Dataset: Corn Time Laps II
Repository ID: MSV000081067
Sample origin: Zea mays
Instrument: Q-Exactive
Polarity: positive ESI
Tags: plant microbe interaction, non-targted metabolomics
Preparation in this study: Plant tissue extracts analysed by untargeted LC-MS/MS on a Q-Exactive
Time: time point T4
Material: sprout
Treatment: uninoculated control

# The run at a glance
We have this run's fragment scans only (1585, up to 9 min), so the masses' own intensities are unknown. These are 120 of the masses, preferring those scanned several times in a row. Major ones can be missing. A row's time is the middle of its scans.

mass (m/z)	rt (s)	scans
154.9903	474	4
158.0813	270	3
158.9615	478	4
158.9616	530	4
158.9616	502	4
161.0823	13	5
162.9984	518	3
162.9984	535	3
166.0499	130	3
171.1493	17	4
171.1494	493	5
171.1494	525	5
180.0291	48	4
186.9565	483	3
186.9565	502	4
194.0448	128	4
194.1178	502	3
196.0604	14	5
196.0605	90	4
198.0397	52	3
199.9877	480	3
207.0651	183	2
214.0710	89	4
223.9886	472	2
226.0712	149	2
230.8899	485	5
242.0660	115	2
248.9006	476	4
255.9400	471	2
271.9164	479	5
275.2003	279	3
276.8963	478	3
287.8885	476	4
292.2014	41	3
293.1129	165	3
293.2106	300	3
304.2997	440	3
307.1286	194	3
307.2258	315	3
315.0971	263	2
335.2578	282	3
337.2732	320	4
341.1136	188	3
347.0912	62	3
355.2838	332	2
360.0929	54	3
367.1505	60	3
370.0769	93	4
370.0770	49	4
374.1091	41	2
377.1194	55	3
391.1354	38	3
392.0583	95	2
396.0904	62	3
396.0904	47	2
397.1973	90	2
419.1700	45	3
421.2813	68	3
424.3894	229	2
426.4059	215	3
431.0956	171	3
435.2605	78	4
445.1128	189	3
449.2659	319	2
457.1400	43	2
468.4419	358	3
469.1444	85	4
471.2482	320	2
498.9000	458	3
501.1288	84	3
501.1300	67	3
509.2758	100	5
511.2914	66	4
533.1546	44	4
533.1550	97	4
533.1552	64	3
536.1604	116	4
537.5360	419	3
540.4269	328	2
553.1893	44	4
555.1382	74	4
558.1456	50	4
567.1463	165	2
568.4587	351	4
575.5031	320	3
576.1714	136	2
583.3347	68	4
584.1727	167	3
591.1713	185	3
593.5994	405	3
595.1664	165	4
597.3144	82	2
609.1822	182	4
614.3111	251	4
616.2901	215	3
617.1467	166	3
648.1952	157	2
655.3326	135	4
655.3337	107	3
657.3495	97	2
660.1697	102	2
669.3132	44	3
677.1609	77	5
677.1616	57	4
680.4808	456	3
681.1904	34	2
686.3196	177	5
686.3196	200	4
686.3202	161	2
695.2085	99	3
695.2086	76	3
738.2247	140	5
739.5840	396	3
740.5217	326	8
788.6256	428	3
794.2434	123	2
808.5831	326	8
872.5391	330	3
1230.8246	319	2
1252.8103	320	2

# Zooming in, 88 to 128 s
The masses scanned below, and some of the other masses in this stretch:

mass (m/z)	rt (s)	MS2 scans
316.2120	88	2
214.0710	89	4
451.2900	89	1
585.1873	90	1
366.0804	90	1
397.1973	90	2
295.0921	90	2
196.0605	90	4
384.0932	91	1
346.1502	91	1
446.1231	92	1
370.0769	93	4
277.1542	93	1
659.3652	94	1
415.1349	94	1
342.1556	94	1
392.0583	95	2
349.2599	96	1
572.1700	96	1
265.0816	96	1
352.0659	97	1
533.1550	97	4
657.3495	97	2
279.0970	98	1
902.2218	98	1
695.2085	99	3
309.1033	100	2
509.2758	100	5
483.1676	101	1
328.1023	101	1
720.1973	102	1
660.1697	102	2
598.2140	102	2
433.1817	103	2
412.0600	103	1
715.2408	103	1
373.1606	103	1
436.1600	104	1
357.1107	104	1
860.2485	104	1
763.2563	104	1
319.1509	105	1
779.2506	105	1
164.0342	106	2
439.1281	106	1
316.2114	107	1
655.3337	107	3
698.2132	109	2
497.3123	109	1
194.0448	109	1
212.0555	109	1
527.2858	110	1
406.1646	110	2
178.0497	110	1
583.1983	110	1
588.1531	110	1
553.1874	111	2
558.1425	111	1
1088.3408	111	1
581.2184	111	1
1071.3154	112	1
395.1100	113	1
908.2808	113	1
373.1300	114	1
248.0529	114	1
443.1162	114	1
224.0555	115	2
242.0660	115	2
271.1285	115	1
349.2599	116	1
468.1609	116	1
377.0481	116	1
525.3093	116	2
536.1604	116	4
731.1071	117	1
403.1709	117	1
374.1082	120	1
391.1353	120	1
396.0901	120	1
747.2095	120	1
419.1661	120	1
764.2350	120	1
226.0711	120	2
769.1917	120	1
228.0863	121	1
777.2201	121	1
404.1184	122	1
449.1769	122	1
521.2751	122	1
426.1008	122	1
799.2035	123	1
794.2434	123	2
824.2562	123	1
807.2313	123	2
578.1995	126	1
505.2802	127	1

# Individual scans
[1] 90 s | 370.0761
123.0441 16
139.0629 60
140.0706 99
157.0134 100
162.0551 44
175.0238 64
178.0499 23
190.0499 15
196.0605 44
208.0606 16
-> Ion formula C15H16NO10+; adduct and structure open. A better scan would help confirm this. (p = 0.92).
Peak assignments:
m/z 123.0441 C7H7O2+
m/z 139.0629 C7H9NO2+•
m/z 140.0706 C7H10NO2+
m/z 157.0134 C6H5O5+
m/z 162.0551 C9H8NO2+
m/z 175.0238 C6H7O6+
m/z 178.0499 C9H8NO3+
m/z 190.0499 C10H8NO3+
m/z 196.0605 C9H10NO4+
m/z 208.0606 C10H10NO4+

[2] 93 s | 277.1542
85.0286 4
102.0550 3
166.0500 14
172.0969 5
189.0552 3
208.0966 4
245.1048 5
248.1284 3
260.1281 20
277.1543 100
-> Probably not a sample metabolite as such: calcium adduct ion, CaC9H25N4O3+. (p = 0.58)

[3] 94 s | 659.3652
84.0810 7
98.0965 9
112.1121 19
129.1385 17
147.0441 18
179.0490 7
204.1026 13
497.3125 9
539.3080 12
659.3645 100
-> Likely formula C34H50N4O9 ([M+H]+, ion C34H51N4O9+). (p = 0.78).
Peak assignments:
m/z 84.0810 C5H10N+
m/z 98.0965 C6H12N+
m/z 112.1121 C7H14N+
m/z 129.1385 C7H17N2+
m/z 147.0441 C9H7O2+
m/z 179.0490 C13H7O+
m/z 204.1026 C12H14NO2+
m/z 497.3125 C28H41N4O4+
m/z 539.3080 C26H43N4O8+
m/z 659.3645 precursor

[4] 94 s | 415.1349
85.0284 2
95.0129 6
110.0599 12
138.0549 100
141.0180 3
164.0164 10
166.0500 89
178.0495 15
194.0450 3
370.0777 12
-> Precursor loses C2H7N to 370.0777. Formula candidates: C17H23N2O10+ 0.90. If right, neutral C17H22N2O10, [M+H]+. Assuming C17H23N2O10+: peaks explained: 370.0777 C15H16NO10+, 178.0495 C9H8NO3+, 166.0500 C8H8NO3+, 138.0549 C7H8NO2+, 110.0599 C6H8NO+, 95.0129 C5H3O2+. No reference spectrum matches.

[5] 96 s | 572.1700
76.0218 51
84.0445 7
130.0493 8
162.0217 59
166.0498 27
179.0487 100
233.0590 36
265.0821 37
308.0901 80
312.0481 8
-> Fragments with one fitting formula: 130.0493 C5H8NO3+, 84.0445 C4H6NO+. No confident formula. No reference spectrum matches.

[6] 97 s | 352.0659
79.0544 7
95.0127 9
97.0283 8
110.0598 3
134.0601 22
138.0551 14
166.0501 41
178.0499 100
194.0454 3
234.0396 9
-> Ion formula probably C15H14NO9+. (p = 0.78).
Peak assignments:
m/z 79.0544 C6H7+
m/z 95.0127 C5H3O2+
m/z 97.0283 C5H5O2+
m/z 134.0601 C8H8NO+
m/z 138.0551 C7H8NO2+
m/z 166.0501 C8H8NO3+
m/z 178.0499 C9H8NO3+
m/z 234.0396 C11H8NO5+

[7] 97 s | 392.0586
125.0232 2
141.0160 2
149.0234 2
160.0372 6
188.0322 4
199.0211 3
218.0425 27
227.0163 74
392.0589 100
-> Ion formula probably C15H15NNaO10+. (p = 0.66).
Peak assignments:
m/z 160.0372 C7H7NNaO2+
m/z 188.0322 C8H7NNaO3+
m/z 199.0211 C6H8NaO6+
m/z 218.0425 C9H9NNaO4+
m/z 227.0163 C7H8NaO7+
m/z 392.0589 precursor

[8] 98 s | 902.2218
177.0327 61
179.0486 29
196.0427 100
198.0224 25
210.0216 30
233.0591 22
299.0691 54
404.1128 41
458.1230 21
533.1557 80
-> No confident formula. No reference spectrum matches.

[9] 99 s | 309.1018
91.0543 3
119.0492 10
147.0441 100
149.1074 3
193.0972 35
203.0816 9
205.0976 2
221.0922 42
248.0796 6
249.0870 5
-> Formula candidates: C13H17N4O3S+ 0.74. If right, neutral C13H16N4O3S, [M+H]+. Assuming C13H17N4O3S+: fragments: 221.0922 C11H13N2O3+, 203.0816 C11H11N2O2+, 193.0972 C10H13N2O2+, 147.0441 C9H7O2+, 119.0492 C8H7O+. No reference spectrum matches.

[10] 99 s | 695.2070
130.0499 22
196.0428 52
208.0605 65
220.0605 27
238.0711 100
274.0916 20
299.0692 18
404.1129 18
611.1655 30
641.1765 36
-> Precursor loses 3 H2O to 641.1765. Fragments with one fitting formula: 130.0499 C5H8NO3+. No confident formula. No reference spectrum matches.

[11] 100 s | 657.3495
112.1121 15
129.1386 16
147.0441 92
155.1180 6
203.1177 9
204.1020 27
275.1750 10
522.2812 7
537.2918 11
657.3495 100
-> Ion formula probably C34H49N4O9+. (p = 0.74).
Structure candidates for C34H48N4O9 [M+H]+, most likely first:
0.11 O=C1CC(c2ccc(O)cc2)NCCCNCCCCN(C(=O)C=Cc2ccc(OC3OC(CO)C(O)C(O)C3O)cc2)CCCN1 (in silico)
0.03 O=C1CC(c2ccc(OC3OC(CO)C(O)C(O)C3O)cc2)NCCCNCCCCN(C(=O)C=Cc2ccc(O)cc2)CCCN1 (in silico)
0.86 other
Peak assignments:
m/z 112.1121 C7H14N+
m/z 129.1386 C7H17N2+
m/z 147.0441 C9H7O2+
m/z 155.1180 C8H15N2O+
m/z 203.1177 C12H15N2O+
m/z 204.1020 C12H14NO2+
m/z 275.1750 C16H23N2O2+
m/z 522.2812 C26H40N3O8+
m/z 537.2918 C26H41N4O8+
m/z 657.3495 precursor

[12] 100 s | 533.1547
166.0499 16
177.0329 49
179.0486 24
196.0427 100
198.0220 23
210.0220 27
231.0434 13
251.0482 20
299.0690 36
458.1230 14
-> Likely formula C20H28N4O11S ([M+H]+, ion C20H29N4O11S+). (p = 0.81).
Peak assignments:
m/z 166.0499 C8H8NO3+
m/z 196.0427 C9H10NO2S+
m/z 198.0220 C8H8NO3S+
m/z 210.0220 C9H8NO3S+
m/z 299.0690 C12H15N2O5S+
m/z 458.1230 C18H24N3O9S+ (C2H5NO2 lost)

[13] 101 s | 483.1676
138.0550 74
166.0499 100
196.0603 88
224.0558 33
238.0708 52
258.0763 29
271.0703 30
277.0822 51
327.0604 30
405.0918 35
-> Fragments with one fitting formula: 138.0550 C7H8NO2+. Formula candidates: C25H28N2O6P+ 0.20. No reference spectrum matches.

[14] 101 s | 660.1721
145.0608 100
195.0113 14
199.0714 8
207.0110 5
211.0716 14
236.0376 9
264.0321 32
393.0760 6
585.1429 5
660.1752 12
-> Likely formula C26H33N3O15S ([M+H]+, ion C26H34N3O15S+). (p = 0.88). Class: Carboxylic acids and derivatives.
Peak assignments:
m/z 145.0608 C5H9N2O3+
m/z 195.0113 C9H7O3S+
m/z 199.0714 C8H11N2O4+
m/z 207.0110 C10H7O3S+
m/z 211.0716 C9H11N2O4+
m/z 236.0376 C11H10NO3S+
m/z 660.1752 precursor

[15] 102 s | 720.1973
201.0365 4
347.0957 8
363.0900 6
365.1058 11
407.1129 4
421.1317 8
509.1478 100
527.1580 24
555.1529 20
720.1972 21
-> [M+Na]+ of C27H39NO20; a weak lead is HMBOA dihexose, COc1ccc2c(c1)OC(OC1OC(CO)C(O)C(OC3OC(CO)C(OC4OC(CO)C(O)C(O)C4O)C(O)C3O)C1O)C(=O)N2O or something close to it. (p = 0.50).
Peak assignments:
m/z 347.0957 C12H20NaO10+
m/z 363.0900 C12H20NaO11+
m/z 365.1058 C12H22NaO11+
m/z 421.1317 C15H26NaO12+
m/z 509.1478 C18H30NaO15+
m/z 527.1580 C18H32NaO16+
m/z 555.1529 C19H32NaO17+
m/z 720.1972 precursor

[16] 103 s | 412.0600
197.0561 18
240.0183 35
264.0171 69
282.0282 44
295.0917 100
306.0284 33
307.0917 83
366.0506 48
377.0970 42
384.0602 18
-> Formula candidates: C16H15FN3O7S+ 0.15. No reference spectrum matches.

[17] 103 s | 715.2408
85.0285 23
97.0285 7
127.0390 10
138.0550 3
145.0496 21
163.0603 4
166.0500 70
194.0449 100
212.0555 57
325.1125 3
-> Comes out with scan 15, and together they fit one molecule, C27H39NO20, as [M+Na]+ there and [M+NH4]+ here. [M+NH4]+ of C27H39NO20; a weak lead is HMBOA dihexose, COc1ccc2c(c1)OC(OC1OC(CO)C(O)C(OC3OC(CO)C(OC4OC(CO)C(O)C(O)C4O)C(O)C3O)C1O)C(=O)N2O or something close to it. (p = 0.52). Class: Benzoxazines.
Structure candidates for C27H39NO20 [M+NH4]+, most likely first:
0.23 HMBOA dihexose, COc1ccc2c(c1)OC(OC1OC(CO)C(O)C(OC3OC(CO)C(OC4OC(CO)C(O)C(O)C4O)C(O)C3O)C1O)C(=O)N2O
0.77 other
Peak assignments:
m/z 85.0285 C4H5O2+
m/z 97.0285 C5H5O2+
m/z 127.0390 C6H7O3+
m/z 145.0496 C6H9O4+
m/z 163.0603 C6H11O5+
m/z 166.0500 C8H8NO3+
m/z 194.0449 C9H8NO4+
m/z 212.0555 C9H10NO5+

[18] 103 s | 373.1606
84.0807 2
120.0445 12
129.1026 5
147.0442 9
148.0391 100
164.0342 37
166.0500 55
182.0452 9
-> Formula candidates: C16H25N2O8+ 0.75. If right, neutral C16H24N2O8, [M+H]+. Assuming C16H25N2O8+: assigned ions: 182.0452 C8H8NO4+, 166.0500 C8H8NO3+, 164.0342 C8H6NO3+, 148.0391 C8H6NO2+, 147.0442 C9H7O2+, 129.1026 C6H13N2O+, 120.0445 C7H6NO+. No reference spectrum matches.

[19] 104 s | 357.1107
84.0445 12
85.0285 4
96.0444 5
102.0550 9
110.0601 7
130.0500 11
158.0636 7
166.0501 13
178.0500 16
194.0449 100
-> Fragments with one fitting formula: 130.0500 C5H8NO3+, 110.0601 C6H8NO+, 102.0550 C4H8NO2+, 96.0444 C5H6NO+, 84.0445 C4H6NO+. Formula candidates: C15H21N2O6S+ 0.21. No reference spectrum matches.

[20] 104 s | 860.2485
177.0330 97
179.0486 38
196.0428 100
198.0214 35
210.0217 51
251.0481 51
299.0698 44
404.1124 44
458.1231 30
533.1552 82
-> No confident formula. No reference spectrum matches.

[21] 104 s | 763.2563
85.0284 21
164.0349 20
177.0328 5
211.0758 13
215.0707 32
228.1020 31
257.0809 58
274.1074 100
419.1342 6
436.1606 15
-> Ion formula probably C42H41Cl2N6O4+. (p = 0.51).
Peak assignments:
m/z 85.0284 C4H5O2+
m/z 164.0349 C8H6NO3+
m/z 436.1606 C27H28Cl2N+

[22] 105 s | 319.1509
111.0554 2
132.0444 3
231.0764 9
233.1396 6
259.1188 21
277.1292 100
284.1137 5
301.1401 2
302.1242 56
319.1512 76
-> Ion formula probably C14H19N6O3+. (p = 0.77).
Peak assignments:
m/z 231.0764 C12H11N2O3+ (C2H8N4 lost)
m/z 233.1396 C12H17N4O+ (C2H2N2O2 lost)
m/z 259.1188 C13H15N4O2+ (CH4N2O lost)
m/z 277.1292 C13H17N4O3+ (CH2N2 lost)
m/z 284.1137 C14H14N5O2+ (H2O + NH3 lost)
m/z 302.1242 C14H16N5O3+ (NH3 lost)
m/z 319.1512 precursor

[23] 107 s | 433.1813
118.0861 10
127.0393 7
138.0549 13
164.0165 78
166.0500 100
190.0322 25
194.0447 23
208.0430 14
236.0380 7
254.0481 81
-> Fragments with one fitting formula: 138.0549 C7H8NO2+, 127.0393 C6H7O3+, 118.0861 C5H12NO2+. No confident formula. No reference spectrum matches.

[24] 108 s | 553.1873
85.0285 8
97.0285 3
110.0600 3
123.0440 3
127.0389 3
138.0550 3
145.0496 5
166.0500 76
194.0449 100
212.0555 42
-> [M+NH4]+ of C21H29NO15; a weak lead is DIBOA dihexose, COc1ccc2c(c1)OC(OC1OC(CO)C(O)C(OC3OC(CO)C(O)C(O)C3O)C1O)C(=O)N2O or something close to it. (p = 0.53).
Structure candidates for C21H29NO15 [M+NH4]+, most likely first:
0.26 DIBOA dihexose, COc1ccc2c(c1)OC(OC1OC(CO)C(O)C(OC3OC(CO)C(O)C(O)C3O)C1O)C(=O)N2O
0.13 COc1ccc2c(c1)OC(OC1OC(CO)C(O)C(O)C1O)C(=O)N2OC1OC(CO)C(O)C(O)C1O
0.05 COc1ccc2c(c1)OC(OC1OC(COC3OC(CO)C(O)C(O)C3O)C(O)C(O)C1O)C(=O)N2O (in silico)
0.03 COc1ccc2c(c1)OC(OC1OC(CO)C(OC3OC(CO)C(O)C(O)C3O)C(O)C1O)C(=O)N2O (in silico)
0.03 DIMBOA + O-Hex-Hex, COc1ccc2c(c1)OC(OC1OC(CO)C(O)C(O)C1OC1OC(CO)C(O)C(O)C1O)C(=O)N2O (in silico)
0.50 other
Peak assignments:
m/z 85.0285 C4H5O2+
m/z 145.0496 C6H9O4+
m/z 166.0500 C8H8NO3+
m/z 194.0449 C9H8NO4+
m/z 212.0555 C9H10NO5+

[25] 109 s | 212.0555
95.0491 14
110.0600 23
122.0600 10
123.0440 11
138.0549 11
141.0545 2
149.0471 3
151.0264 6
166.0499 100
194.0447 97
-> Ion formula C9H10NO5+; adduct and structure open. (p = 1.00). Class: Benzoxazines.
Peak assignments:
m/z 95.0491 C6H7O+
m/z 110.0600 C6H8NO+
m/z 122.0600 C7H8NO+ (C2H2O4 lost)
m/z 123.0440 C7H7O2+ (C2H3NO3 lost)
m/z 138.0549 C7H8NO2+ (C2H2O3 lost)
m/z 166.0499 C8H8NO3+ (CH2O2 lost)
m/z 194.0447 C9H8NO4+ (H2O lost)

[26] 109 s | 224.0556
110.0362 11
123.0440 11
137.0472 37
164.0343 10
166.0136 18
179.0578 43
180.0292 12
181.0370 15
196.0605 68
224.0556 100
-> Ion formula C10H10NO5+; adduct and structure open. (p = 1.00).
Peak assignments:
m/z 110.0362 C6H6O2+•
m/z 123.0440 C7H7O2+
m/z 137.0472 C7H7NO2+•
m/z 164.0343 C8H6NO3+ (C2H4O2 lost)
m/z 166.0136 C7H4NO4+ (C3H6O lost)
m/z 179.0578 C9H9NO3+•
m/z 180.0292 C8H6NO4+ (C2H4O lost)
m/z 181.0370 C8H7NO4+•
m/z 196.0605 C9H10NO4+ (CO lost)
m/z 224.0556 precursor

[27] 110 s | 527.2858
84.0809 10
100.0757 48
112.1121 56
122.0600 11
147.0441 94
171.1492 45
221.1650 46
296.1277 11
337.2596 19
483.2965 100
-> Likely formula C28H38N4O6 ([M+H]+, ion C28H39N4O6+). (p = 0.76).
Peak assignments:
m/z 84.0809 C5H10N+
m/z 100.0757 C5H10NO+
m/z 112.1121 C7H14N+
m/z 122.0600 C7H8NO+
m/z 147.0441 C9H7O2+
m/z 171.1492 C9H19N2O+
m/z 221.1650 C13H21N2O+
m/z 296.1277 C18H18NO3+
m/z 483.2965 C27H39N4O4+ (CO2 lost)

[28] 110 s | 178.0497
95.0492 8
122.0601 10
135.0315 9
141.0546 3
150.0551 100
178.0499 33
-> Ion formula C9H8NO3+; adduct and structure open. Possibly formed in the source. (p = 1.00).
Peak assignments:
m/z 95.0492 C6H7O+ (C3HNO2 lost)
m/z 122.0601 C7H8NO+ (C2O2 lost)
m/z 150.0551 C8H8NO2+ (CO lost)
m/z 178.0499 precursor

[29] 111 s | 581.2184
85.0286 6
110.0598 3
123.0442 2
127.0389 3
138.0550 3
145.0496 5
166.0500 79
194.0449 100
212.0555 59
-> Formula candidates: C23H37N2O15+ 0.61. Assuming C23H37N2O15+: fragment formulas: 212.0555 C9H10NO5+, 194.0449 C9H8NO4+, 166.0500 C8H8NO3+, 145.0496 C6H9O4+, 85.0286 C4H5O2+. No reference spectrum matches.

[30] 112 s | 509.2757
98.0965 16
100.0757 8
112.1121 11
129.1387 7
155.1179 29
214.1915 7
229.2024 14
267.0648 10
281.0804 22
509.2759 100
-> Likely formula C28H36N4O5 ([M+H]+, ion C28H37N4O5+). (p = 0.99).
Peak assignments:
m/z 98.0965 C6H12N+
m/z 100.0757 C5H10NO+
m/z 112.1121 C7H14N+
m/z 129.1387 C7H17N2+
m/z 155.1179 C8H15N2O+
m/z 214.1915 C11H24N3O+
m/z 229.2024 C11H25N4O+
m/z 267.0648 C16H11O4+
m/z 281.0804 C17H13O4+
m/z 509.2759 precursor

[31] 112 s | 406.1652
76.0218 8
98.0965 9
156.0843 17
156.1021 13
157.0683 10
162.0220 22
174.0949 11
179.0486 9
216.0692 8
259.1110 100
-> Likely formula C16H27N3O7S ([M+H]+, ion C16H28N3O7S+). (p = 0.93). Class: Carboxylic acids and derivatives.
Structure candidates for C16H27N3O7S [M+H]+, most likely first:
0.37 CCCC(CC=O)SCC(NC(=O)CCC(N)C(=O)O)C(=O)NCC(=O)O
0.63 other
Peak assignments:
m/z 76.0218 C2H6NS+
m/z 98.0965 C6H12N+
m/z 156.0843 C8H14NS+
m/z 156.1021 C8H14NO2+
m/z 157.0683 C8H13OS+
m/z 162.0220 C5H8NO3S+
m/z 174.0949 C8H16NOS+
m/z 216.0692 C9H14NO3S+
m/z 259.1110 C11H19N2O3S+

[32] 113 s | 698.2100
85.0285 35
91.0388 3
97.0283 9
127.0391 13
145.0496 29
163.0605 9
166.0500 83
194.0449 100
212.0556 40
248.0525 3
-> Ion formula C27H40NO20+; adduct and structure open. (p = 1.00). Class: Benzoxazines.
Peak assignments:
m/z 85.0285 C4H5O2+
m/z 97.0283 C5H5O2+
m/z 127.0391 C6H7O3+
m/z 145.0496 C6H9O4+
m/z 163.0605 C6H11O5+
m/z 166.0500 C8H8NO3+
m/z 194.0449 C9H8NO4+
m/z 212.0556 C9H10NO5+

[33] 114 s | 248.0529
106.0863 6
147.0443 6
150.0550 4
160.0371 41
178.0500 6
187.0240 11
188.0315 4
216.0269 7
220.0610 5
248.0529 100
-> [M+Na]+ of C10H11NO5; best candidate, uncertain: HDMBOA, COc1ccc2c(c1)OC(O)C(=O)N2OC. Another ion of the same compound would help confirm this. (p = 0.61).
Peak assignments:
m/z 147.0443 C9H7O2+
m/z 150.0550 C8H8NO2+ (C2H3NaO3 lost)
m/z 160.0371 C7H7NNaO2+ (C3H4O3 lost)
m/z 178.0500 C9H8NO3+ (CH3NaO2 lost)
m/z 187.0240 C8H6NNaO3+•
m/z 188.0315 C8H7NNaO3+ (C2H4O2 lost)
m/z 216.0269 C9H7NNaO4+ (CH4O lost)
m/z 248.0529 precursor

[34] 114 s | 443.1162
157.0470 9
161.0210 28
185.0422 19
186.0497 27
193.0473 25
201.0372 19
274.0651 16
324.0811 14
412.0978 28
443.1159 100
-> Likely formula C17H24O12 ([M+Na]+, ion C17H24NaO12+). (p = 0.81).
Peak assignments:
m/z 157.0470 C5H10NaO4+
m/z 161.0210 C7H6NaO3+
m/z 185.0422 C6H10NaO5+
m/z 193.0473 C8H10NaO4+
m/z 201.0372 C6H10NaO6+
m/z 324.0811 C13H17NaO8+•
m/z 412.0978 C16H21NaO11+•
m/z 443.1159 precursor

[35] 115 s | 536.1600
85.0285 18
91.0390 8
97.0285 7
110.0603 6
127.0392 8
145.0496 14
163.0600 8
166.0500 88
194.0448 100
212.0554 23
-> Likely formula C21H29NO15 ([M+H]+, ion C21H30NO15+). (p = 0.99).
Structure candidates for C21H29NO15 [M+H]+, most likely first:
0.14 DIBOA dihexose, COc1ccc2c(c1)OC(OC1OC(CO)C(O)C(OC3OC(CO)C(O)C(O)C3O)C1O)C(=O)N2O
0.04 COc1ccc2c(c1)OC(OC1OC(CO)C(OC3OC(CO)C(O)C(O)C3O)C(O)C1O)C(=O)N2O (in silico)
0.82 other
Peak assignments:
m/z 85.0285 C4H5O2+
m/z 91.0390 C3H7O3+
m/z 97.0285 C5H5O2+
m/z 110.0603 C6H8NO+
m/z 127.0392 C6H7O3+
m/z 145.0496 C6H9O4+
m/z 163.0600 C6H11O5+
m/z 166.0500 C8H8NO3+
m/z 194.0448 C9H8NO4+
m/z 212.0554 C9H10NO5+

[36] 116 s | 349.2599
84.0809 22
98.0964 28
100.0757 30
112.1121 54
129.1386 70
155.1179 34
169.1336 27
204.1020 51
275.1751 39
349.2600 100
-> Ion formula probably C19H33N4O2+. (p = 0.61).
Structure candidates for C19H32N4O2 [M+H]+, most likely first:
0.09 8-(4-hydroxyphenyl)-1,5,9,13-tetrazacycloheptadecan-6-one, OC1=NCCCNCCCCNCCCNC(c2ccc(O)cc2)C1 (in silico)
0.04 8-(3-hydroxyphenyl)-1,5,9,13-tetrazacycloheptadecan-6-one, O=C1CC(c2cccc(O)c2)NCCCNCCCCNCCCN1
0.03 NCCCNCCCCNCCCNC(=O)C=Cc1ccc(O)cc1 (in silico)
0.84 other
Peak assignments:
m/z 84.0809 C5H10N+
m/z 98.0964 C6H12N+
m/z 100.0757 C5H10NO+
m/z 112.1121 C7H14N+
m/z 129.1386 C7H17N2+
m/z 155.1179 C8H15N2O+
m/z 169.1336 C9H17N2O+
m/z 204.1020 C12H14NO2+
m/z 275.1751 C16H23N2O2+ (C3H10N2 lost)
m/z 349.2600 precursor

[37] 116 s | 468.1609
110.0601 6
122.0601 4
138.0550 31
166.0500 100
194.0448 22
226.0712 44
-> [2M+NH4]+ of C10H11NO5; best candidate, uncertain: HDMBOA, COc1ccc2c(c1)OC(O)C(=O)N2OC. Another ion of the same compound would help confirm this. (p = 0.50).
Peak assignments:
m/z 110.0601 C6H8NO+
m/z 138.0550 C7H8NO2+
m/z 166.0500 C8H8NO3+
m/z 194.0448 C9H8NO4+
m/z 226.0712 C10H12NO5+

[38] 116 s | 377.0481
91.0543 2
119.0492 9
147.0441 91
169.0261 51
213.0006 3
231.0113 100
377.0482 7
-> [M+Na]+ of C15H14O10; best candidate, uncertain: O=C(O)CC(O)(C(=O)O)C(OC(=O)C=Cc1ccc(O)cc1)C(=O)O. (p = 0.61).
Structure candidates for C15H14O10 [M+Na]+, most likely first:
0.61 O=C(O)CC(O)(C(=O)O)C(OC(=O)C=Cc1ccc(O)cc1)C(=O)O
0.39 other
Peak assignments:
m/z 119.0492 C8H7O+
m/z 147.0441 C9H7O2+
m/z 169.0261 C9H6NaO2+
m/z 231.0113 C6H8NaO8+
m/z 377.0482 precursor

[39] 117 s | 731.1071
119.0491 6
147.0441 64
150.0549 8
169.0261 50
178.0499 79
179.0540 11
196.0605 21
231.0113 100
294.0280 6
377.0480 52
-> Comes out with scan 38, and the two masses fit one molecule, C15H14O10, as [M+Na]+ there and [2M+Na]+ here. So this ion is probably C30H28NaO20+.
Peak assignments:
m/z 119.0491 C8H7O+
m/z 147.0441 C9H7O2+
m/z 169.0261 C9H6NaO2+
m/z 231.0113 C6H8NaO8+
m/z 377.0480 C15H14NaO10+

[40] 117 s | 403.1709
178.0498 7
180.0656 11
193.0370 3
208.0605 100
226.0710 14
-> Formula candidates: C17H27N2O9+ 0.73. Assuming C17H27N2O9+: fragment formulas: 226.0710 C10H12NO5+, 208.0605 C10H10NO4+, 180.0656 C9H10NO3+, 178.0498 C9H8NO3+. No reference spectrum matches.

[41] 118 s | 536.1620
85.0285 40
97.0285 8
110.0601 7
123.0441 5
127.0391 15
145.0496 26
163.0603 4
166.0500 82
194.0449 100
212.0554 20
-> Ion formula C21H30NO15+; adduct and structure open. (p = 1.00).
Peak assignments:
m/z 85.0285 C4H5O2+
m/z 97.0285 C5H5O2+
m/z 110.0601 C6H8NO+
m/z 123.0441 C7H7O2+
m/z 127.0391 C6H7O3+
m/z 145.0496 C6H9O4+
m/z 163.0603 C6H11O5+
m/z 166.0500 C8H8NO3+
m/z 194.0449 C9H8NO4+
m/z 212.0554 C9H10NO5+

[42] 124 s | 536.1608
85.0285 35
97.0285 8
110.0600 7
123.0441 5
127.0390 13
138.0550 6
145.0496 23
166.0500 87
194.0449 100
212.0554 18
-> Ion formula C21H30NO15+; adduct and structure open. (p = 1.00).
Peak assignments:
m/z 85.0285 C4H5O2+
m/z 97.0285 C5H5O2+
m/z 110.0600 C6H8NO+
m/z 123.0441 C7H7O2+
m/z 127.0390 C6H7O3+
m/z 138.0550 C7H8NO2+
m/z 145.0496 C6H9O4+
m/z 166.0500 C8H8NO3+
m/z 194.0449 C9H8NO4+
m/z 212.0554 C9H10NO5+

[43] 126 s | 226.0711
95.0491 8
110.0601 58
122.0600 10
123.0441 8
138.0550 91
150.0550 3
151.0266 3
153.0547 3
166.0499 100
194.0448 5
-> Comes out with scan 37, and together they fit one molecule, C10H11NO5, as [2M+NH4]+ there and [M+H]+ here. [M+H]+ of C10H11NO5. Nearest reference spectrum HDMBOA, COc1ccc2c(c1)OC(O)C(=O)N2OC; the fit is partial, so an isomer is as likely.
Peak assignments:
m/z 110.0601 C6H8NO+
m/z 122.0600 C7H8NO+
m/z 138.0550 C7H8NO2+ (C3H4O3 lost)
m/z 150.0550 C8H8NO2+ (C2H4O3 lost)
m/z 166.0499 C8H8NO3+ (C2H4O2 lost)

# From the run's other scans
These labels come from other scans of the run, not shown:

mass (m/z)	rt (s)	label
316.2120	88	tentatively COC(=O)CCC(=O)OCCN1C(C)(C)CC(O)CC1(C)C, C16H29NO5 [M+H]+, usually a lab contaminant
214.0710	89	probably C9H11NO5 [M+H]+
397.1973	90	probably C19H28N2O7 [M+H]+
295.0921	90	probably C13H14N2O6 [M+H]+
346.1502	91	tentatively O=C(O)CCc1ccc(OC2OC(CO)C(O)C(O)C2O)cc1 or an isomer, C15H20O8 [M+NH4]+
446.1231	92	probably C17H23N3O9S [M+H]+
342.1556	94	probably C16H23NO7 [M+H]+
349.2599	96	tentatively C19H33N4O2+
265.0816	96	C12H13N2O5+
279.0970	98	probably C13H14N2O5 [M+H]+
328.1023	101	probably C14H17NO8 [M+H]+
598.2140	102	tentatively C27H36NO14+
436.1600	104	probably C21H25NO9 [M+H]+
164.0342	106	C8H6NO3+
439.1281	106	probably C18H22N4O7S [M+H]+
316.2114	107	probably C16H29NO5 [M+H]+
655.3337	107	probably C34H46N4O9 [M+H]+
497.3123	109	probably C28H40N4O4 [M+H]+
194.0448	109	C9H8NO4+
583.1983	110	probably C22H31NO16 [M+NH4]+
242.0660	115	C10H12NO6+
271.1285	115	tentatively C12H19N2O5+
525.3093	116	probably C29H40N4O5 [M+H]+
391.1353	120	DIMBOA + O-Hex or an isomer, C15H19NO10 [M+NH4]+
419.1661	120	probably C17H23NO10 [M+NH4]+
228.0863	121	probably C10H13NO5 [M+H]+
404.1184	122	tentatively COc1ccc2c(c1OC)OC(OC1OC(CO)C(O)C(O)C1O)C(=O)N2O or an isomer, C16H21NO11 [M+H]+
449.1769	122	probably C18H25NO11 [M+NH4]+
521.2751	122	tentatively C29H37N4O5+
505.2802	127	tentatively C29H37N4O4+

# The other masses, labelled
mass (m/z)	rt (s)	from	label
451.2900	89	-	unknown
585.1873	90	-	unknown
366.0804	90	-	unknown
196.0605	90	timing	probably [M+H-H2O]+ of the molecule that gives 214.0710 (C9H11NO5)
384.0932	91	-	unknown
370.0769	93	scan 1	probably C15H16NO10+
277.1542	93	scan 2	probably a calcium adduct ion
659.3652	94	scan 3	probably C34H50N4O9 [M+H]+
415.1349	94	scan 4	unknown
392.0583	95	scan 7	tentatively C15H15NNaO10+
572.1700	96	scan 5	unknown
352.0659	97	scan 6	tentatively C15H14NO9+
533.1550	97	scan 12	probably C20H28N4O11S [M+H]+
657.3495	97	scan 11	tentatively C34H49N4O9+
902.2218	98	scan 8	unknown
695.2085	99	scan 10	unknown
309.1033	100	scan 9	unknown
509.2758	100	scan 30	probably C28H36N4O5 [M+H]+
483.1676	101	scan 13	unknown
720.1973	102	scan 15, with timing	probably [M+Na]+ of the molecule that gives 715.2408 (tentatively HMBOA dihexose or an isomer)
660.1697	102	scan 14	probably C26H33N3O15S [M+H]+
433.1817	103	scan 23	unknown
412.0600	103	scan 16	unknown
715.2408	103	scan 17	tentatively HMBOA dihexose or an isomer, C27H39NO20 [M+NH4]+
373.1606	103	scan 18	unknown
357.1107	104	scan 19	unknown
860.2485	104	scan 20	unknown
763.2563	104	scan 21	tentatively C42H41Cl2N6O4+
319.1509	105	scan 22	tentatively C14H19N6O3+
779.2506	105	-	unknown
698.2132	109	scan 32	C27H40NO20+
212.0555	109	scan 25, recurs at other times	C9H10NO5+ (perhaps background, or a peak's tail)
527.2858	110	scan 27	probably C28H38N4O6 [M+H]+
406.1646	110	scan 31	probably C16H27N3O7S [M+H]+
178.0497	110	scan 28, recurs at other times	C9H8NO3+ (perhaps background, or a peak's tail)
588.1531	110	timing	probably [M+Na]+ of the molecule that gives 583.1983 (C22H31NO16)
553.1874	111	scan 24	tentatively DIBOA dihexose or an isomer, C21H29NO15 [M+NH4]+
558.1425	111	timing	probably [M+Na]+ of the molecule that gives 553.1874 (tentatively DIBOA dihexose or an isomer)
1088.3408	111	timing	probably [2M+NH4]+ of the molecule that gives 553.1874 (tentatively DIBOA dihexose or an isomer)
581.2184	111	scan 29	unknown
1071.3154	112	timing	probably [2M+H]+ of the molecule that gives 553.1874 (tentatively DIBOA dihexose or an isomer)
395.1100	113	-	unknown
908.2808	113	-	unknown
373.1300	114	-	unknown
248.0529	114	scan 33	tentatively HDMBOA, C10H11NO5 [M+Na]+
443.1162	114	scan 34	probably C17H24O12 [M+Na]+
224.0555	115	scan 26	C10H10NO5+
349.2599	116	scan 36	tentatively C19H33N4O2+
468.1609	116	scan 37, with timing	probably [2M+NH4]+ of the molecule that gives 226.0711 (tentatively HDMBOA or an isomer)
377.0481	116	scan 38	tentatively O=C(O)CC(O)(C(=O)O)C(OC(=O)C=Cc1ccc(O)cc1)C(=O)O, C15H14O10 [M+Na]+
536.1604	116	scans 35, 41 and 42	probably C21H29NO15 [M+H]+
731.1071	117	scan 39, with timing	probably [2M+Na]+ of the molecule that gives 377.0481 (C15H14O10)
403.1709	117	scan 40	unknown
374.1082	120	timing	probably [M+H]+ of the molecule that gives 391.1353 (DIMBOA + O-Hex or an isomer)
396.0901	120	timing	probably [M+Na]+ of the molecule that gives 391.1353 (DIMBOA + O-Hex or an isomer)
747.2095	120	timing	probably [2M+H]+ of the molecule that gives 391.1353 (DIMBOA + O-Hex or an isomer)
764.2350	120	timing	probably [2M+NH4]+ of the molecule that gives 391.1353 (DIMBOA + O-Hex or an isomer)
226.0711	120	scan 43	tentatively HDMBOA or an isomer, C10H11NO5 [M+H]+
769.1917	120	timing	probably [2M+Na]+ of the molecule that gives 391.1353 (DIMBOA + O-Hex or an isomer)
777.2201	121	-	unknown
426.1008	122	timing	probably [M+Na]+ of the molecule that gives 404.1184 (C16H21NO11)
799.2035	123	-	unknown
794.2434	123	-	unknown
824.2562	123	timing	probably [2M+NH4]+ of the molecule that gives 404.1184 (C16H21NO11)
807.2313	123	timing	probably [2M+H]+ of the molecule that gives 404.1184 (C16H21NO11)
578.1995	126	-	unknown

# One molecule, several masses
- At 89 s, 2 masses probably come from one molecule, C9H11NO5: 214.0710 [M+H]+ and 196.0605 [M+H-H2O]+.
- At 103 s, 2 masses probably come from one molecule, tentatively HMBOA dihexose or an isomer (C27H39NO20): 715.2408 [M+NH4]+ and 720.1973 [M+Na]+.
- At 110 s, 2 masses probably come from one molecule, C22H31NO16: 583.1983 [M+NH4]+ and 588.1531 [M+Na]+.
- At 111 s, 4 masses probably come from one molecule, tentatively DIBOA dihexose or an isomer (C21H29NO15): 553.1874 [M+NH4]+, 558.1425 [M+Na]+, 1071.3154 [2M+H]+ and 1088.3408 [2M+NH4]+.
- At 116 s, 2 masses probably come from one molecule, tentatively O=C(O)CC(O)(C(=O)O)C(OC(=O)C=Cc1ccc(O)cc1)C(=O)O (C15H14O10): 377.0481 [M+Na]+ and 731.1071 [2M+Na]+.
- At 120 s, 6 masses probably come from one molecule, DIMBOA + O-Hex or an isomer (C15H19NO10): 391.1353 [M+NH4]+, 374.1082 [M+H]+, 396.0901 [M+Na]+, 747.2095 [2M+H]+, 769.1917 [2M+Na]+ and 764.2350 [2M+NH4]+.
- At 120 s, 2 masses probably come from one molecule, tentatively HDMBOA or an isomer (C10H11NO5): 226.0711 [M+H]+ and 468.1609 [2M+NH4]+.
- At 122 s, 4 masses probably come from one molecule, tentatively COc1ccc2c(c1OC)OC(OC1OC(CO)C(O)C(O)C1O)C(=O)N2O or an isomer (C16H21NO11): 404.1184 [M+H]+, 426.1008 [M+Na]+, 807.2313 [2M+H]+ and 824.2562 [2M+NH4]+.